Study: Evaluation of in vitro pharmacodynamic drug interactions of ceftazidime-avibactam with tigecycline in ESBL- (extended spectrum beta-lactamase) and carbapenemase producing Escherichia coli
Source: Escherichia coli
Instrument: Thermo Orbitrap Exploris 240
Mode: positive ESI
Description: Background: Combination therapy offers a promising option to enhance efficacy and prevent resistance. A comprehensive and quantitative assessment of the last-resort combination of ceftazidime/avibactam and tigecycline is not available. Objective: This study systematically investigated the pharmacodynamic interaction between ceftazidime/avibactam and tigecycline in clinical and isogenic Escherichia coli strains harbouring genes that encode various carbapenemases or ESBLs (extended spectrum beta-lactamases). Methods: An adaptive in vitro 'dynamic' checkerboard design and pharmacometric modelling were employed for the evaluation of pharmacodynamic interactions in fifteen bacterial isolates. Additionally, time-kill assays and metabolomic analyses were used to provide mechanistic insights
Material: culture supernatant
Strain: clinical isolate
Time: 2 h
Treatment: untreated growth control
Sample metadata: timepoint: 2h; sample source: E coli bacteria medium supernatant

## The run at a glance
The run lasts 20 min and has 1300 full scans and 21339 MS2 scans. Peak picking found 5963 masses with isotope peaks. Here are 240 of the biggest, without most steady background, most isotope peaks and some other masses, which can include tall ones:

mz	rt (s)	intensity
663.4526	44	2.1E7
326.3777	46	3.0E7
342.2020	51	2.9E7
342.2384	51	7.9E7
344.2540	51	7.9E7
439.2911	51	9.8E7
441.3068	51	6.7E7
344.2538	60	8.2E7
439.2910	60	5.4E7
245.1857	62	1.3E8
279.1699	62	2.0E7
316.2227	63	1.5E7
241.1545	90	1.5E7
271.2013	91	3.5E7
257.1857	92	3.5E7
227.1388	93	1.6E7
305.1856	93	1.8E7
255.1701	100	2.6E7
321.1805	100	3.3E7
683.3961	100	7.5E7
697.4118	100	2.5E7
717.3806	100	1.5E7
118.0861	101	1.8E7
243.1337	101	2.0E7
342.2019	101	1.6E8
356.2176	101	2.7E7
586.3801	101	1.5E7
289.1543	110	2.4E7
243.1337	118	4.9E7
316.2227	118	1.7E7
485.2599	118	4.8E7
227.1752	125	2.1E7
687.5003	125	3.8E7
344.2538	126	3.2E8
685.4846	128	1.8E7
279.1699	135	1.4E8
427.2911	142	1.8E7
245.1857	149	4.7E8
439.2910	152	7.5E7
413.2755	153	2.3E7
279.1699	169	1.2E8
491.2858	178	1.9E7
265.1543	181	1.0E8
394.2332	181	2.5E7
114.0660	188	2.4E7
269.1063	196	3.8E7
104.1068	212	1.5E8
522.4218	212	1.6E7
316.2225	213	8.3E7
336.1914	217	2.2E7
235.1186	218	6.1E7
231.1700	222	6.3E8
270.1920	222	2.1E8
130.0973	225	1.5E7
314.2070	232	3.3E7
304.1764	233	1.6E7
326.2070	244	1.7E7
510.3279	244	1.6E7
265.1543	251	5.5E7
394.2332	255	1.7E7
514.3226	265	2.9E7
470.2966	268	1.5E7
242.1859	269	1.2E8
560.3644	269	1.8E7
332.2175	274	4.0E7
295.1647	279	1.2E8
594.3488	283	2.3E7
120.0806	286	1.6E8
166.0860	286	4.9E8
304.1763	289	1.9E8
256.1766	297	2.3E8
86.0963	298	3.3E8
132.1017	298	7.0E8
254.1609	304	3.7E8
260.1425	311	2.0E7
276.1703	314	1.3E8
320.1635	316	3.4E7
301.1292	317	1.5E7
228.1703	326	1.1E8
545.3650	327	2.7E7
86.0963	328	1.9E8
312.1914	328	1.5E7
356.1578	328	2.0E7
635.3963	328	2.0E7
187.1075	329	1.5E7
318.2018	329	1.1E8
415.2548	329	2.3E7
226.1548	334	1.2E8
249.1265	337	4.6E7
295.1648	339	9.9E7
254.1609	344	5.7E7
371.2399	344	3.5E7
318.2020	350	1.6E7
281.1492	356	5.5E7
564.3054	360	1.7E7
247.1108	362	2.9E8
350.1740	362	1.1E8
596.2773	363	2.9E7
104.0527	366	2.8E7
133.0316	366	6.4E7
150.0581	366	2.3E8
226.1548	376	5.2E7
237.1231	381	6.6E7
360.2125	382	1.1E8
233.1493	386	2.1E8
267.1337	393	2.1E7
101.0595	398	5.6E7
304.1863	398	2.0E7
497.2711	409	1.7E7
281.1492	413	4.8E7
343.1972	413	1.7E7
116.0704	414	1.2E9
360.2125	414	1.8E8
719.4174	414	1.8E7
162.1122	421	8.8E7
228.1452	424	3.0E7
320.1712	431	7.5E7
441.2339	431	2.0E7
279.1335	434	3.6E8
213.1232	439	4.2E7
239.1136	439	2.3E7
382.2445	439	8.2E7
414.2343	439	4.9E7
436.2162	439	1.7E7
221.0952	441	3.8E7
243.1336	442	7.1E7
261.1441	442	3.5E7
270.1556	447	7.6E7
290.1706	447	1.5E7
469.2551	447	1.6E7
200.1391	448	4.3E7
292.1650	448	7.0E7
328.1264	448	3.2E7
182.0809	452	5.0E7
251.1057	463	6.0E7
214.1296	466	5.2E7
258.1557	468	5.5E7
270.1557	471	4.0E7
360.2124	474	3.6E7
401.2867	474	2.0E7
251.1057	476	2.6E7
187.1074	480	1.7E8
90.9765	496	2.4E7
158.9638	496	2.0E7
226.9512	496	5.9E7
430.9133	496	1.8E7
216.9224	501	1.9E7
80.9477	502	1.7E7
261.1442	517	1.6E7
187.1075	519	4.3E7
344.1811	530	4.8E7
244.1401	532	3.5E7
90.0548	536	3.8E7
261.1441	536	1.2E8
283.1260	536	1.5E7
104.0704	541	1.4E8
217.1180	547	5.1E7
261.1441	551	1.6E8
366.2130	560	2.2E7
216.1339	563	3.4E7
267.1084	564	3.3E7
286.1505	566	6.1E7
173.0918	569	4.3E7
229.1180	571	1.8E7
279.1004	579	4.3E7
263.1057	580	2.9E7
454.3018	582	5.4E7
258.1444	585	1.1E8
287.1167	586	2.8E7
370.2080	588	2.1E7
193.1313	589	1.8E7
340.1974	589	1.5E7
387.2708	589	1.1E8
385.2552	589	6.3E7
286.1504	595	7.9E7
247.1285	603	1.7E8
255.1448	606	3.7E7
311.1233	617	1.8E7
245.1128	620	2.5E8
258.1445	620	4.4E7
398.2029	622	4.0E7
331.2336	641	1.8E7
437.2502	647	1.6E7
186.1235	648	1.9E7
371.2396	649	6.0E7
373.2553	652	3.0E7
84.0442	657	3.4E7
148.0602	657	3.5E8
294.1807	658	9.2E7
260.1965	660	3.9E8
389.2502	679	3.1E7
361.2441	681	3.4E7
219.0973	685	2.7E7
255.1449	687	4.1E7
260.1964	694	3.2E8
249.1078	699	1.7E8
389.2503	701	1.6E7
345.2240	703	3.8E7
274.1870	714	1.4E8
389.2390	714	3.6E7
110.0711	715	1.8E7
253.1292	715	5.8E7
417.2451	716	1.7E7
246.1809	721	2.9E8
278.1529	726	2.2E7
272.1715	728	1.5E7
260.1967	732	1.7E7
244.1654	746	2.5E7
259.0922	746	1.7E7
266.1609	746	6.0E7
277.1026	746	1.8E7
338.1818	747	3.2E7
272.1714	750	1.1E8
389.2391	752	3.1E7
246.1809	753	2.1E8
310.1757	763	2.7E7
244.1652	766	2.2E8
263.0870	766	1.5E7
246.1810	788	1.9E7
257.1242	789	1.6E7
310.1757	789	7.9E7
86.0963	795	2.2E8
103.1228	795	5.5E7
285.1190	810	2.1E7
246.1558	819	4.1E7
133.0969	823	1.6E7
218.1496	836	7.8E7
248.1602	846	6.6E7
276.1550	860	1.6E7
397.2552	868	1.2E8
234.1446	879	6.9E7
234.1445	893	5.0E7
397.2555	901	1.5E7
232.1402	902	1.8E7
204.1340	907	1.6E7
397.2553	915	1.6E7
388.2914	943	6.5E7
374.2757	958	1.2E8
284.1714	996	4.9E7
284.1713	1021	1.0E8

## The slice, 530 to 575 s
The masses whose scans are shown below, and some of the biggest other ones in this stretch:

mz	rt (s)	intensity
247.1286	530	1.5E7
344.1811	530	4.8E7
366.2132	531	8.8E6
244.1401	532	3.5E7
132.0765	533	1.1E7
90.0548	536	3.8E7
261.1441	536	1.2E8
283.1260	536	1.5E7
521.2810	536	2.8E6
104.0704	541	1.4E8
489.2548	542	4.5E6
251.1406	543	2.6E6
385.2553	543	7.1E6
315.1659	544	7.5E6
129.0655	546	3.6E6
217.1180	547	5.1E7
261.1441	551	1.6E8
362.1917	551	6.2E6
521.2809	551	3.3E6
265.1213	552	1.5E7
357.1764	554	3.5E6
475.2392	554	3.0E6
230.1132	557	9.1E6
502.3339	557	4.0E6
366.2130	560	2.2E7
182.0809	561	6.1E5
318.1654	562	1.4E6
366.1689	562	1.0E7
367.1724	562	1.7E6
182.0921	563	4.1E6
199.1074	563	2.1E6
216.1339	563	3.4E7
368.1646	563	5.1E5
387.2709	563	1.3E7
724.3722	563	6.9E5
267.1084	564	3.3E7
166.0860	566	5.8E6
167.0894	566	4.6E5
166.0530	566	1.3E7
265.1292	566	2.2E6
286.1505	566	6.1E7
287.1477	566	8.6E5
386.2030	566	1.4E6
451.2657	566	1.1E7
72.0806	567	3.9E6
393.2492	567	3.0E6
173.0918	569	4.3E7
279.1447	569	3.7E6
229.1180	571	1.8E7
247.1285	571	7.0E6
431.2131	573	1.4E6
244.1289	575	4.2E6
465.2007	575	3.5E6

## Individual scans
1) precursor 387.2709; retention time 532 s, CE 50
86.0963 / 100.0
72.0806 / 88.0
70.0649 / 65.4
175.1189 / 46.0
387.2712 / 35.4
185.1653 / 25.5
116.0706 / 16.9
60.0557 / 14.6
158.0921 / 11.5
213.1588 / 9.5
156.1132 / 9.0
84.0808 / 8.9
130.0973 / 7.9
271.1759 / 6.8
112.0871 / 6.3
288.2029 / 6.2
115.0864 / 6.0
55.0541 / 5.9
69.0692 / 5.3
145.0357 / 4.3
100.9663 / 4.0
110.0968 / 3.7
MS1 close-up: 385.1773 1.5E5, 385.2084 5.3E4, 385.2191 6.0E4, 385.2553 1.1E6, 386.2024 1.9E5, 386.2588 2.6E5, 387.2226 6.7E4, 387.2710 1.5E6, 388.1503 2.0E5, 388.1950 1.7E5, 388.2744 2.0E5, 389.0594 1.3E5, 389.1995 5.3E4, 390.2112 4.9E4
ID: Tentatively VIR, CCC(C)C(NC(=O)C(N)C(C)C)C(=O)NC(CCCN=C(N)N)C(=O)O or a related isomer (C17H34N6O4, [M+H]+).
Chance of each structure for C17H34N6O4 [M+H]+: VIR, CCC(C)C(NC(=O)C(N)C(C)C)C(=O)NC(CCCN=C(N)N)C(=O)O (0.18); valylleucylarginine, CC(C)CC(NC(=O)C(N)C(C)C)C(=O)NC(CCCN=C(N)N)C(=O)O (0.10); other (0.72)
Fragment ions: 387.2712 precursor; 288.2029 C12H26N5O3+; 271.1759 C12H23N4O3+; 213.1588 C11H21N2O2+; 185.1653 C10H21N2O+; 175.1189 C6H15N4O2+; 158.0921 C6H12N3O2+; 156.1132 C7H14N3O+; 130.0973 C5H12N3O+; 116.0706 C5H10NO2+; 115.0864 C5H11N2O+; 112.0871 C5H10N3+; 86.0963 C5H12N+; 84.0808 C5H10N+; 72.0806 C4H10N+; 70.0649 C4H8N+; 69.0692 C5H9+; 55.0541 C4H7+

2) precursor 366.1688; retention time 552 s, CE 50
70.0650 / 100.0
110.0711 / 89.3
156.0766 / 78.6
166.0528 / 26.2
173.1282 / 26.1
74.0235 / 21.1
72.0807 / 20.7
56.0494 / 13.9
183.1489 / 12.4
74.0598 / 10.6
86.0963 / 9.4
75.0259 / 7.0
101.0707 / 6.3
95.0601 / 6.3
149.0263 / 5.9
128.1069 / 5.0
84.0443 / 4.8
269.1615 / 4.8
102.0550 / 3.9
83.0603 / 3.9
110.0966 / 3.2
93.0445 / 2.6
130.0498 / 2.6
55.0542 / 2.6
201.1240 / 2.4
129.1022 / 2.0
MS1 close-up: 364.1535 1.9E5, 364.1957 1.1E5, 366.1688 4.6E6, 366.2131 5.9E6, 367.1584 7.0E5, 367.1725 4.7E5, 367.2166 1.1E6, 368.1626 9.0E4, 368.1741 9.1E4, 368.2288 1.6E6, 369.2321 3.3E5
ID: C14H28N3O6S+; most likely C14H27N3O6S as [M+H]+. No structure assigned. Class: Polypeptides.
Chance of each structure for C14H27N3O6S [M+H]+: CC(C)C(NC(=O)C(N)C(C)O)C(=O)NC(CCS(C)=O)C(=O)O (in silico) (0.18); other (0.82)
Fragment ions: 183.1489 C10H19N2O+; 173.1282 C8H17N2O2+; 166.0528 C5H12NO3S+; 156.0766 C6H10N3O2+; 149.0263 C5H9O3S+; 128.1069 C7H14NO+; 110.0711 C5H8N3+; 101.0707 C4H9N2O+; 95.0601 C5H7N2+; 86.0963 C5H12N+; 84.0443 C4H6NO+; 74.0598 C3H8NO+; 74.0235 C2H4NO2+; 72.0807 C4H10N+; 70.0650 C4H8N+; 56.0494 C3H6N+

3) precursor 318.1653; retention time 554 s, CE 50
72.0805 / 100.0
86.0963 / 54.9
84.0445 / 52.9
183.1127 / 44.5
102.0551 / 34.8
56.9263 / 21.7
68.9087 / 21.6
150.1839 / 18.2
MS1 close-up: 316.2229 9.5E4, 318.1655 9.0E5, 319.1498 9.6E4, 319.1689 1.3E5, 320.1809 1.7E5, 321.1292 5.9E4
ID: C13H24N3O6+; most likely C13H23N3O6 as [M+H]+. No structure assigned.
Chance of each structure for C13H23N3O6 [M+H]+: Glu-Val-Ala, CC(NC(=O)C(NC(=O)C(N)CCC(=O)O)C(C)C)C(=O)O (0.21); other (0.79)
Fragment ions: 183.1127 C9H15N2O2+; 102.0551 C4H8NO2+; 86.0963 C5H12N+; 84.0445 C4H6NO+; 72.0805 C4H10N+

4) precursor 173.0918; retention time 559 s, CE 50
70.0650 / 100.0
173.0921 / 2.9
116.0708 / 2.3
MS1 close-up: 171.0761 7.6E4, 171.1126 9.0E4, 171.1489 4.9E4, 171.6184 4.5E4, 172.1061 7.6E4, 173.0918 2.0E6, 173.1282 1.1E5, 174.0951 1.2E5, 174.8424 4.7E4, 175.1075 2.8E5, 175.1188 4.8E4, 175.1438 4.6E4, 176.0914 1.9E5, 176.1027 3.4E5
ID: Tentatively Glycyl-L-proline, NCC(=O)N1CCCC1C(=O)O or a related isomer (C7H12N2O3, [M+H]+).
Fragment ions: 173.0921 precursor; 70.0650 C4H8N+

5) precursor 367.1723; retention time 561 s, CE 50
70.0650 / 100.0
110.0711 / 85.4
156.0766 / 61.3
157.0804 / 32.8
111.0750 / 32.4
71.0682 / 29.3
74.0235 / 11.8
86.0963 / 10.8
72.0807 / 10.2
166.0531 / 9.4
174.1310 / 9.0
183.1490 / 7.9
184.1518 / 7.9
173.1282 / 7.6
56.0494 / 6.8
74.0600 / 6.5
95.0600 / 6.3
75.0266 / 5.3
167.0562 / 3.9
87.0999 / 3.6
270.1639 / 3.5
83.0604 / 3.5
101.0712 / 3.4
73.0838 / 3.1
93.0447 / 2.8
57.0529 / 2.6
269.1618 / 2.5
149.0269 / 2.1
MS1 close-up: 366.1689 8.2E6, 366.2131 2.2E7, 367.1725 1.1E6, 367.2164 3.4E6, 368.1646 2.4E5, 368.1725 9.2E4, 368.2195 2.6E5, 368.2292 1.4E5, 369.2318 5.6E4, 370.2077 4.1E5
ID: C14H28N3O6S+; most likely C14H27N3O6S as [M+H]+. No structure assigned. Class: Polypeptides. What was isolated is the M+1 isotope of that ion. The spectrum may be mixed.

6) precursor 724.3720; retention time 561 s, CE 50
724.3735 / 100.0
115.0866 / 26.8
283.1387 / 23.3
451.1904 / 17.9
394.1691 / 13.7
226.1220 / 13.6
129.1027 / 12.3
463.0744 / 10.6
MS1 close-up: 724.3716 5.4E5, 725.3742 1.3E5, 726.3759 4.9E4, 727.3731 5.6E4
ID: Ion formula probably C30H50N11O10+.
Chance of each structure for C30H49N11O10 [M+H]+: CC(C)C(NC(=O)CNC(=O)C(CCC(N)=O)NC(=O)C1CCCN1C(=O)CNC(=O)C1CCC(=O)N1)C(=O)NC(CCCNC(=N)N)C(=O)O (in silico) (0.13); other (0.87)
Fragment ions: 724.3735 precursor; 394.1691 C14H26N4O9+•; 283.1387 C11H23O8+; 226.1220 C15H16NO+; 129.1027 C6H13N2O+; 115.0866 C5H11N2O+

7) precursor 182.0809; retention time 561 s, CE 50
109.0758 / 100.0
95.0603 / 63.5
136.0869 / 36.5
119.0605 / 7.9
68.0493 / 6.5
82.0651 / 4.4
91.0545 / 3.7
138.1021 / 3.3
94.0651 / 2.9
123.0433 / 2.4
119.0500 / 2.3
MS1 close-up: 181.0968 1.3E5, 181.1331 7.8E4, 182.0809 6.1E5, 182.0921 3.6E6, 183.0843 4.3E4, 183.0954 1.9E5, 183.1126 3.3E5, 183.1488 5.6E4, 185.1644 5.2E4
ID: The ion is C9H12NO3+. Much of the strong signal is not assigned to this ion. The spectrum may be mixed.

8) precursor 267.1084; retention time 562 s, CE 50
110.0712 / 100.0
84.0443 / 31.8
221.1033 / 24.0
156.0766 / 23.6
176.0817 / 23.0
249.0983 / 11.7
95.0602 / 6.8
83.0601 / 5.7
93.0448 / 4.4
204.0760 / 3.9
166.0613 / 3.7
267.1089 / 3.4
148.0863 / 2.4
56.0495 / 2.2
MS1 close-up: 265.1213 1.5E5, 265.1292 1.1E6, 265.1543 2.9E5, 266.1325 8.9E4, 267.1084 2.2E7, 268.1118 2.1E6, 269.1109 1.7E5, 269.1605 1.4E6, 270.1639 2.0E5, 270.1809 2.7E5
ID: Tentatively O=C1CCC(C(=O)NC(Cc2cnc[nH]2)C(=O)O)N1 or a related isomer (C11H14N4O4, [M+H]+). Class: Carboxylic acids and derivatives.
Chance of each structure for C11H14N4O4 [M+H]+: O=C1CCC(C(=O)NC(Cc2cnc[nH]2)C(=O)O)N1 (0.37); other (0.63)
Fragment ions: 267.1089 precursor; 249.0983 C11H13N4O3+; 221.1033 C10H13N4O2+; 176.0817 C9H10N3O+; 156.0766 C6H10N3O2+; 110.0712 C5H8N3+; 95.0602 C5H7N2+; 93.0448 C5H5N2+; 84.0443 C4H6NO+; 83.0601 C4H7N2+

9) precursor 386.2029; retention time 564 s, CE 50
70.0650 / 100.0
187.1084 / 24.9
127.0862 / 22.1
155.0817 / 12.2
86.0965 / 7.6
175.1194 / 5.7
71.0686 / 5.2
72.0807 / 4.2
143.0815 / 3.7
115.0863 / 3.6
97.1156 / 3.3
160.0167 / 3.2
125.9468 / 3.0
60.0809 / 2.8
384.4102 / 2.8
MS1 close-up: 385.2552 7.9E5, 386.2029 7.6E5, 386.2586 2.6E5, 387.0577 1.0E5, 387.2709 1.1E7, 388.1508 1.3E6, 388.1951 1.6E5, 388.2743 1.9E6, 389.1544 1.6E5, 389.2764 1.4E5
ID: C16H28N5O6+; most likely C16H27N5O6 as [M+H]+. No structure assigned. Class: Polypeptides.
Chance of each structure for C16H27N5O6 [M+H]+: CC(N)C(=O)NC(C)C(=O)NCC(=O)N1CCCC1C(=O)NC(C)C(=O)O (in silico) (0.17); other (0.83)
Fragment ions: 187.1084 C8H15N2O3+; 175.1194 C6H15N4O2+; 155.0817 C7H11N2O2+; 127.0862 C6H11N2O+; 86.0965 C5H12N+; 72.0807 C4H10N+; 70.0650 C4H8N+

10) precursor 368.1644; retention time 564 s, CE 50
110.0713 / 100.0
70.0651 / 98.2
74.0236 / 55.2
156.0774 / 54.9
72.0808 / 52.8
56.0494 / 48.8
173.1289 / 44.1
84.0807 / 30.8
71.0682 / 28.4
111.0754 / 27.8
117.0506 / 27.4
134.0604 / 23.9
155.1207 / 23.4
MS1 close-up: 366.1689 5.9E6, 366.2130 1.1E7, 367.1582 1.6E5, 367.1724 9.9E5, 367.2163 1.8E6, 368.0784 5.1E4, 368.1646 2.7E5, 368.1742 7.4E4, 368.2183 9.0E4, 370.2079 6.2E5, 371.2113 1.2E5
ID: By mass alone: 110.0713 C5H8N3+, 84.0807 C5H10N+, 74.0236 C2H4NO2+, 72.0808 C4H10N+, 70.0651 C4H8N+, 56.0494 C3H6N+. Commonly read as 110.0713 (histidine immonium), 84.0807 (lysine or pipecolate immonium), 70.0651 (proline immonium), though other structures fit.

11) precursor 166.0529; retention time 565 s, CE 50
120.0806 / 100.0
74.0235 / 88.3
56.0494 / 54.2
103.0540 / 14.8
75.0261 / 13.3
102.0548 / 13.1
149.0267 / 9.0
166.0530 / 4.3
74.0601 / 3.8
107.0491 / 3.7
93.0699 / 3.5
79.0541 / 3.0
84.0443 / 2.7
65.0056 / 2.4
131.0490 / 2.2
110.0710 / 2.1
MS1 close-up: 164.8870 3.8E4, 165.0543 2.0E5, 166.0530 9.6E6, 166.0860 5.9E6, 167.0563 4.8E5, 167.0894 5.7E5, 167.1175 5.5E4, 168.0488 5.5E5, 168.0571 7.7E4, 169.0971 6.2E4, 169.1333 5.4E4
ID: The ion is C5H12NO3S+. Class: Carboxylic acids and derivatives.
Fragment ions: 166.0530 precursor; 149.0267 C5H9O3S+; 102.0548 C4H8NO2+; 74.0235 C2H4NO2+; 56.0494 C3H6N+

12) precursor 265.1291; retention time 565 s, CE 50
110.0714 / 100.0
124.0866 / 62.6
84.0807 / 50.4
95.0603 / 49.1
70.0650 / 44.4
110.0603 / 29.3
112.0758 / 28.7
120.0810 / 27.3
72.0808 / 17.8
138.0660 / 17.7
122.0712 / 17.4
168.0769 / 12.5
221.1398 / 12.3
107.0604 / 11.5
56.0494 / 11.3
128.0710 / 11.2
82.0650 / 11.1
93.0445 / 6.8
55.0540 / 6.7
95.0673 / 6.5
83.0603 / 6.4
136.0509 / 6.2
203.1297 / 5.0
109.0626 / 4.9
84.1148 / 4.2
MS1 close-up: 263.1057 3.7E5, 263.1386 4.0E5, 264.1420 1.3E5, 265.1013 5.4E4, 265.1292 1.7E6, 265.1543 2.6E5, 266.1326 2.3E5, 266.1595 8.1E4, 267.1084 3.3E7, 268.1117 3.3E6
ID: Ion formula probably C12H17N4O3+.
Fragment ions: 203.1297 C11H15N4+; 168.0769 C7H10N3O2+; 138.0660 C6H8N3O+; 136.0509 C6H6N3O+; 128.0710 C6H10NO2+; 124.0866 C6H10N3+; 122.0712 C6H8N3+; 120.0810 C8H10N+; 110.0714 C5H8N3+; 110.0603 C6H8NO+; 107.0604 C6H7N2+; 95.0603 C5H7N2+; 93.0445 C5H5N2+; 84.0807 C5H10N+; 83.0603 C4H7N2+; 82.0650 C5H8N+; 72.0808 C4H10N+; 70.0650 C4H8N+; 56.0494 C3H6N+; 55.0540 C4H7+

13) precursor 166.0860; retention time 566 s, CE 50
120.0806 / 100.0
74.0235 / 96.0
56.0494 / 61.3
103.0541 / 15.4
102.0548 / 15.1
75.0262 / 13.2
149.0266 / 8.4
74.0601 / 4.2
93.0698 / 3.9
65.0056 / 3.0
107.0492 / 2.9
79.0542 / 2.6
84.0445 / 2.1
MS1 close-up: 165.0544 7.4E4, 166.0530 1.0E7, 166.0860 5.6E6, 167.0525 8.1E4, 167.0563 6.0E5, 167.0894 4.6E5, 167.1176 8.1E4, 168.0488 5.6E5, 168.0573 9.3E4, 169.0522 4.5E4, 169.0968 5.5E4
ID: [M+H]+ of C9H11NO2, probably Phenylalanine, NC(Cc1ccccc1)C(=O)O. Class: Carboxylic acids and derivatives. The spectrum may be mixed.
Chance of each structure for C9H11NO2 [M+H]+: Phenylalanine, NC(Cc1ccccc1)C(=O)O (0.85); other (0.15)
Fragment ions: 120.0806 C8H10N+ phenylalanine immonium; 103.0541 C8H7+; 102.0548 C4H8NO2+; 74.0601 C3H8NO+; 74.0235 C2H4NO2+; 56.0494 C3H6N+

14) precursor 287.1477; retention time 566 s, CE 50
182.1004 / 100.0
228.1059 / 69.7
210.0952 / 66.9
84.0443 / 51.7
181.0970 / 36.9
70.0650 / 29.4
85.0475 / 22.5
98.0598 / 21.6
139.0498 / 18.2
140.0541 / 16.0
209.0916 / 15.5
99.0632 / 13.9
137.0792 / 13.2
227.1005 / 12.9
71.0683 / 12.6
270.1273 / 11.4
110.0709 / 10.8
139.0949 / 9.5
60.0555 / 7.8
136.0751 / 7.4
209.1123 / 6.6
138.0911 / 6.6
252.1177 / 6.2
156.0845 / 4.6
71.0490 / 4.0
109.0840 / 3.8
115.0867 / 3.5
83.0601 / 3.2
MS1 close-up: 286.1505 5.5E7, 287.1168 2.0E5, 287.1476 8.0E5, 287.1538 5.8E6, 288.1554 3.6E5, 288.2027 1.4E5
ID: By mass alone: 139.0498 C6H7N2O2+, 138.0911 C8H12NO+, 136.0751 C8H10NO+, 110.0709 C5H8N3+, 98.0598 C5H8NO+, 84.0443 C4H6NO+, 70.0650 C4H8N+. Commonly read as 84.0443 (glutamate or glutamine fragment), 70.0650 (proline immonium), though other structures fit. The spectrum may be mixed.

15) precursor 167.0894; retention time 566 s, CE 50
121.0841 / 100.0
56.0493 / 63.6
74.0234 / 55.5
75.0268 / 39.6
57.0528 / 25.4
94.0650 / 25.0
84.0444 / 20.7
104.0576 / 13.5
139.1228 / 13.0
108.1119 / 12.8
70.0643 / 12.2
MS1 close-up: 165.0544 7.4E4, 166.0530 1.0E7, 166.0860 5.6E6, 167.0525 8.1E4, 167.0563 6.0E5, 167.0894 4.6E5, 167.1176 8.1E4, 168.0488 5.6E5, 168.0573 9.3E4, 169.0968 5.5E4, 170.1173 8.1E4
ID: The ion is C9H12NO2+. What was isolated is the M+1 isotope of that ion. The spectrum may be mixed.

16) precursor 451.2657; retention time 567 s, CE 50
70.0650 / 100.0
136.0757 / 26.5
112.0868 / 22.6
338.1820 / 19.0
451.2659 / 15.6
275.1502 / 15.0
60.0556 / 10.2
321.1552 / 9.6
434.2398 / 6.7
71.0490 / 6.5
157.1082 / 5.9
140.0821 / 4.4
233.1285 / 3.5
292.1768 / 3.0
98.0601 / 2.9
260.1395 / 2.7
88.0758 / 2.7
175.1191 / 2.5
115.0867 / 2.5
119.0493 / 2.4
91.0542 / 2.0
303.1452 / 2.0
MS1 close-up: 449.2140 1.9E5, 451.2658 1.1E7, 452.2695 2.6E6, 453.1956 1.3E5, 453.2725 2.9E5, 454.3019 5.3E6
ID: Tentatively Arg-Tyr-Ile, CCC(C)C(NC(=O)C(Cc1ccc(O)cc1)NC(=O)C(N)CCCN=C(N)N)C(=O)O or a related isomer (C21H34N6O5, [M+H]+). Class: Polypeptides.
Fragment ions: 451.2659 precursor; 434.2398 C21H32N5O5+; 338.1820 C15H24N5O4+; 321.1552 C15H21N4O4+; 275.1502 C14H19N4O2+; 157.1082 C6H13N4O+; 140.0821 C6H10N3O+; 136.0757 C8H10NO+; 112.0868 C5H10N3+; 71.0490 C4H7O+; 70.0650 C4H8N+

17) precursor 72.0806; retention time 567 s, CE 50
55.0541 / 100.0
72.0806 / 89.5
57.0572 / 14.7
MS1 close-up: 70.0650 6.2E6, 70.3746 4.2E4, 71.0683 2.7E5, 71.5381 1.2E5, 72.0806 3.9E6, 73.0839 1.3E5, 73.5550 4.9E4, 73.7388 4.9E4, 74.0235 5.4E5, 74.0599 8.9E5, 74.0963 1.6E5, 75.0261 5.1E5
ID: The ion is C4H10N+. Possibly formed in the source.
Fragment ions: 72.0806 precursor; 55.0541 C4H7+

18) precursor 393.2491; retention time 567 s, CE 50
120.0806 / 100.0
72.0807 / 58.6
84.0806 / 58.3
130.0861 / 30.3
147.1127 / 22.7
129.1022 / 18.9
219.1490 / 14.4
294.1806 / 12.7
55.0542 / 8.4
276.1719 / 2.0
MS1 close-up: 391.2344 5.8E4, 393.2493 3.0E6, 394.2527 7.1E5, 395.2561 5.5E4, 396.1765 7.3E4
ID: Tentatively valylphenylalanyllysine, CC(C)C(N)C(=O)NC(Cc1ccccc1)C(=O)NC(CCCCN)C(=O)O or a related isomer (C20H32N4O4, [M+H]+). Class: Polypeptides.
Fragment ions: 294.1806 C15H24N3O3+; 219.1490 C13H19N2O+; 147.1127 C6H15N2O2+; 130.0861 C6H12NO2+; 129.1022 C6H13N2O+; 120.0806 C8H10N+; 84.0806 C5H10N+; 72.0807 C4H10N+; 55.0542 C4H7+

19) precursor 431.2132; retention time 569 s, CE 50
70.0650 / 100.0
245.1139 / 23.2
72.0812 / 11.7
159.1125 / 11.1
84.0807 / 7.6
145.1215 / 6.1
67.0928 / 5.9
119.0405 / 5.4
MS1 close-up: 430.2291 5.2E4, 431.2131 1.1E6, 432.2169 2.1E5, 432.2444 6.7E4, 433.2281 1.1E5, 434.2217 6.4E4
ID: C18H31N4O8+; most likely C18H30N4O8 as [M+H]+. No structure assigned.
Chance of each structure for C18H30N4O8 [M+H]+: CC(C)C(NC(=O)C(N)CO)C(=O)N1CCCC1C(=O)NC(CCC(=O)O)C(=O)O (in silico) (0.15); other (0.85)
Fragment ions: 245.1139 C10H17N2O5+; 159.1125 C7H15N2O2+; 145.1215 C8H17O2+; 84.0807 C5H10N+; 72.0812 C4H10N+; 70.0650 C4H8N+

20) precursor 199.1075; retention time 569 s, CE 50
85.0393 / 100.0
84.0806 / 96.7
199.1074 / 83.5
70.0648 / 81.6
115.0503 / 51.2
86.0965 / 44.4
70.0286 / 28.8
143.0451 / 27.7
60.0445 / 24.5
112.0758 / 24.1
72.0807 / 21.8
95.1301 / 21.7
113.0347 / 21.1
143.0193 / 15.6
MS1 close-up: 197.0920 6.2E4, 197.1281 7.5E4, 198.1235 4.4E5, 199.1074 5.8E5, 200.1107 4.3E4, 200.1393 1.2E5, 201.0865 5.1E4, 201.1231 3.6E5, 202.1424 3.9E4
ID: The ion is C9H15N2O3+.
Fragment ions: 199.1074 precursor; 143.0451 C5H7N2O3+; 115.0503 C4H7N2O2+; 113.0347 C4H5N2O2+; 112.0758 C6H10NO+; 86.0965 C5H12N+; 85.0393 C3H5N2O+; 84.0806 C5H10N+; 72.0807 C4H10N+; 70.0648 C4H8N+; 70.0286 C3H4NO+; 60.0445 C2H6NO+

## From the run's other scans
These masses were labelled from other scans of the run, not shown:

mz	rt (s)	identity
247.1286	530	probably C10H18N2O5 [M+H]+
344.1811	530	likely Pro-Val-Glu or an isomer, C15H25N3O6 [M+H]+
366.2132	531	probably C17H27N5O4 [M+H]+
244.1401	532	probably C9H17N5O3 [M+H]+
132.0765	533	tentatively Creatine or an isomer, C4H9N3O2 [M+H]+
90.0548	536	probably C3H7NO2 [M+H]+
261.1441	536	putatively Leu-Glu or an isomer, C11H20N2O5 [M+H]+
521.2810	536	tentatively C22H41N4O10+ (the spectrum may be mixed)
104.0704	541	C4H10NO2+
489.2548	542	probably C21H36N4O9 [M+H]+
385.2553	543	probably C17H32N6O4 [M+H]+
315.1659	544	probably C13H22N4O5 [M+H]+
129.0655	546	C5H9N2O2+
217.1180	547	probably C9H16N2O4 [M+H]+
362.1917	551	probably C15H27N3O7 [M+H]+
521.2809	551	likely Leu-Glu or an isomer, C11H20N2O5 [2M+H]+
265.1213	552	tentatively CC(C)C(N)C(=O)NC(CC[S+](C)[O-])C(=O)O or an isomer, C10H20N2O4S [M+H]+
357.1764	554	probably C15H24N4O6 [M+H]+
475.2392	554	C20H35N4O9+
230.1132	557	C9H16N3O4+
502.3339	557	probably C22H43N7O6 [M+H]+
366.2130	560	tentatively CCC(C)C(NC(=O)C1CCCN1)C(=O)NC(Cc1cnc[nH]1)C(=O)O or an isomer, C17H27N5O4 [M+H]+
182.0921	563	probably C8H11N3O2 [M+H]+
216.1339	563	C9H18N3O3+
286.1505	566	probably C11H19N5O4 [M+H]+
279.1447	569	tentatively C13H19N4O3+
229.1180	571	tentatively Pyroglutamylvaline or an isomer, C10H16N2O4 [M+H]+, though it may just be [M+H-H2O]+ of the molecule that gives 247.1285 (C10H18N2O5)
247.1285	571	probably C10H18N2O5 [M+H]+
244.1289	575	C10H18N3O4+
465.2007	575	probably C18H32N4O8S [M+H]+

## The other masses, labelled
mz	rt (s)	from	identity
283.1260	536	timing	probably [M+Na]+ of the molecule that gives 261.1441 (putatively Leu-Glu or an isomer)
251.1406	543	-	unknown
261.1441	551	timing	probably [M+H]+ of the molecule that gives 521.2809 (likely Leu-Glu or an isomer)
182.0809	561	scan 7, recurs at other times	probably C9H12NO3+ (the spectrum may be mixed) (perhaps background, or a peak's tail)
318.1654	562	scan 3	probably C13H23N3O6 [M+H]+
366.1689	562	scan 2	probably C14H27N3O6S [M+H]+
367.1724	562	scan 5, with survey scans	probably an isotope peak of 366.1689
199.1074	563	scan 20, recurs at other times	C9H15N2O3+ (perhaps background, or a peak's tail)
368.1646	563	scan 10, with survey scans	probably an isotope peak of 366.1689
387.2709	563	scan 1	tentatively VIR or an isomer, C17H34N6O4 [M+H]+
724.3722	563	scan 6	tentatively C30H50N11O10+
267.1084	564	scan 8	tentatively O=C1CCC(C(=O)NC(Cc2cnc[nH]2)C(=O)O)N1 or an isomer, C11H14N4O4 [M+H]+
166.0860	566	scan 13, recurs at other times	likely Phenylalanine, C9H11NO2 [M+H]+ (the spectrum may be mixed) (perhaps background, or a peak's tail)
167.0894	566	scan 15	perhaps an isotope peak of C9H12NO2+
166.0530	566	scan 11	C5H12NO3S+
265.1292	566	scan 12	tentatively C12H17N4O3+
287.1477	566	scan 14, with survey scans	probably an isotope peak of 286.1505
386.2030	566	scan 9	probably C16H27N5O6 [M+H]+
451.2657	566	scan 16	tentatively Arg-Tyr-Ile or an isomer, C21H34N6O5 [M+H]+
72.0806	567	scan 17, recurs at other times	C4H10N+ (perhaps background, or a peak's tail)
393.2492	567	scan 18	tentatively valylphenylalanyllysine or an isomer, C20H32N4O4 [M+H]+
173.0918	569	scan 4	tentatively Glycyl-L-proline or an isomer, C7H12N2O3 [M+H]+
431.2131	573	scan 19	probably C18H30N4O8 [M+H]+

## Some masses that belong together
- At 536 s, 2 masses probably come from one molecule, putatively Leu-Glu or an isomer (C11H20N2O5): 261.1441 [M+H]+ and 283.1260 [M+Na]+.
- At 551 s, 2 masses probably come from one molecule, likely Leu-Glu or an isomer (C11H20N2O5): 521.2809 [2M+H]+ and 261.1441 [M+H]+.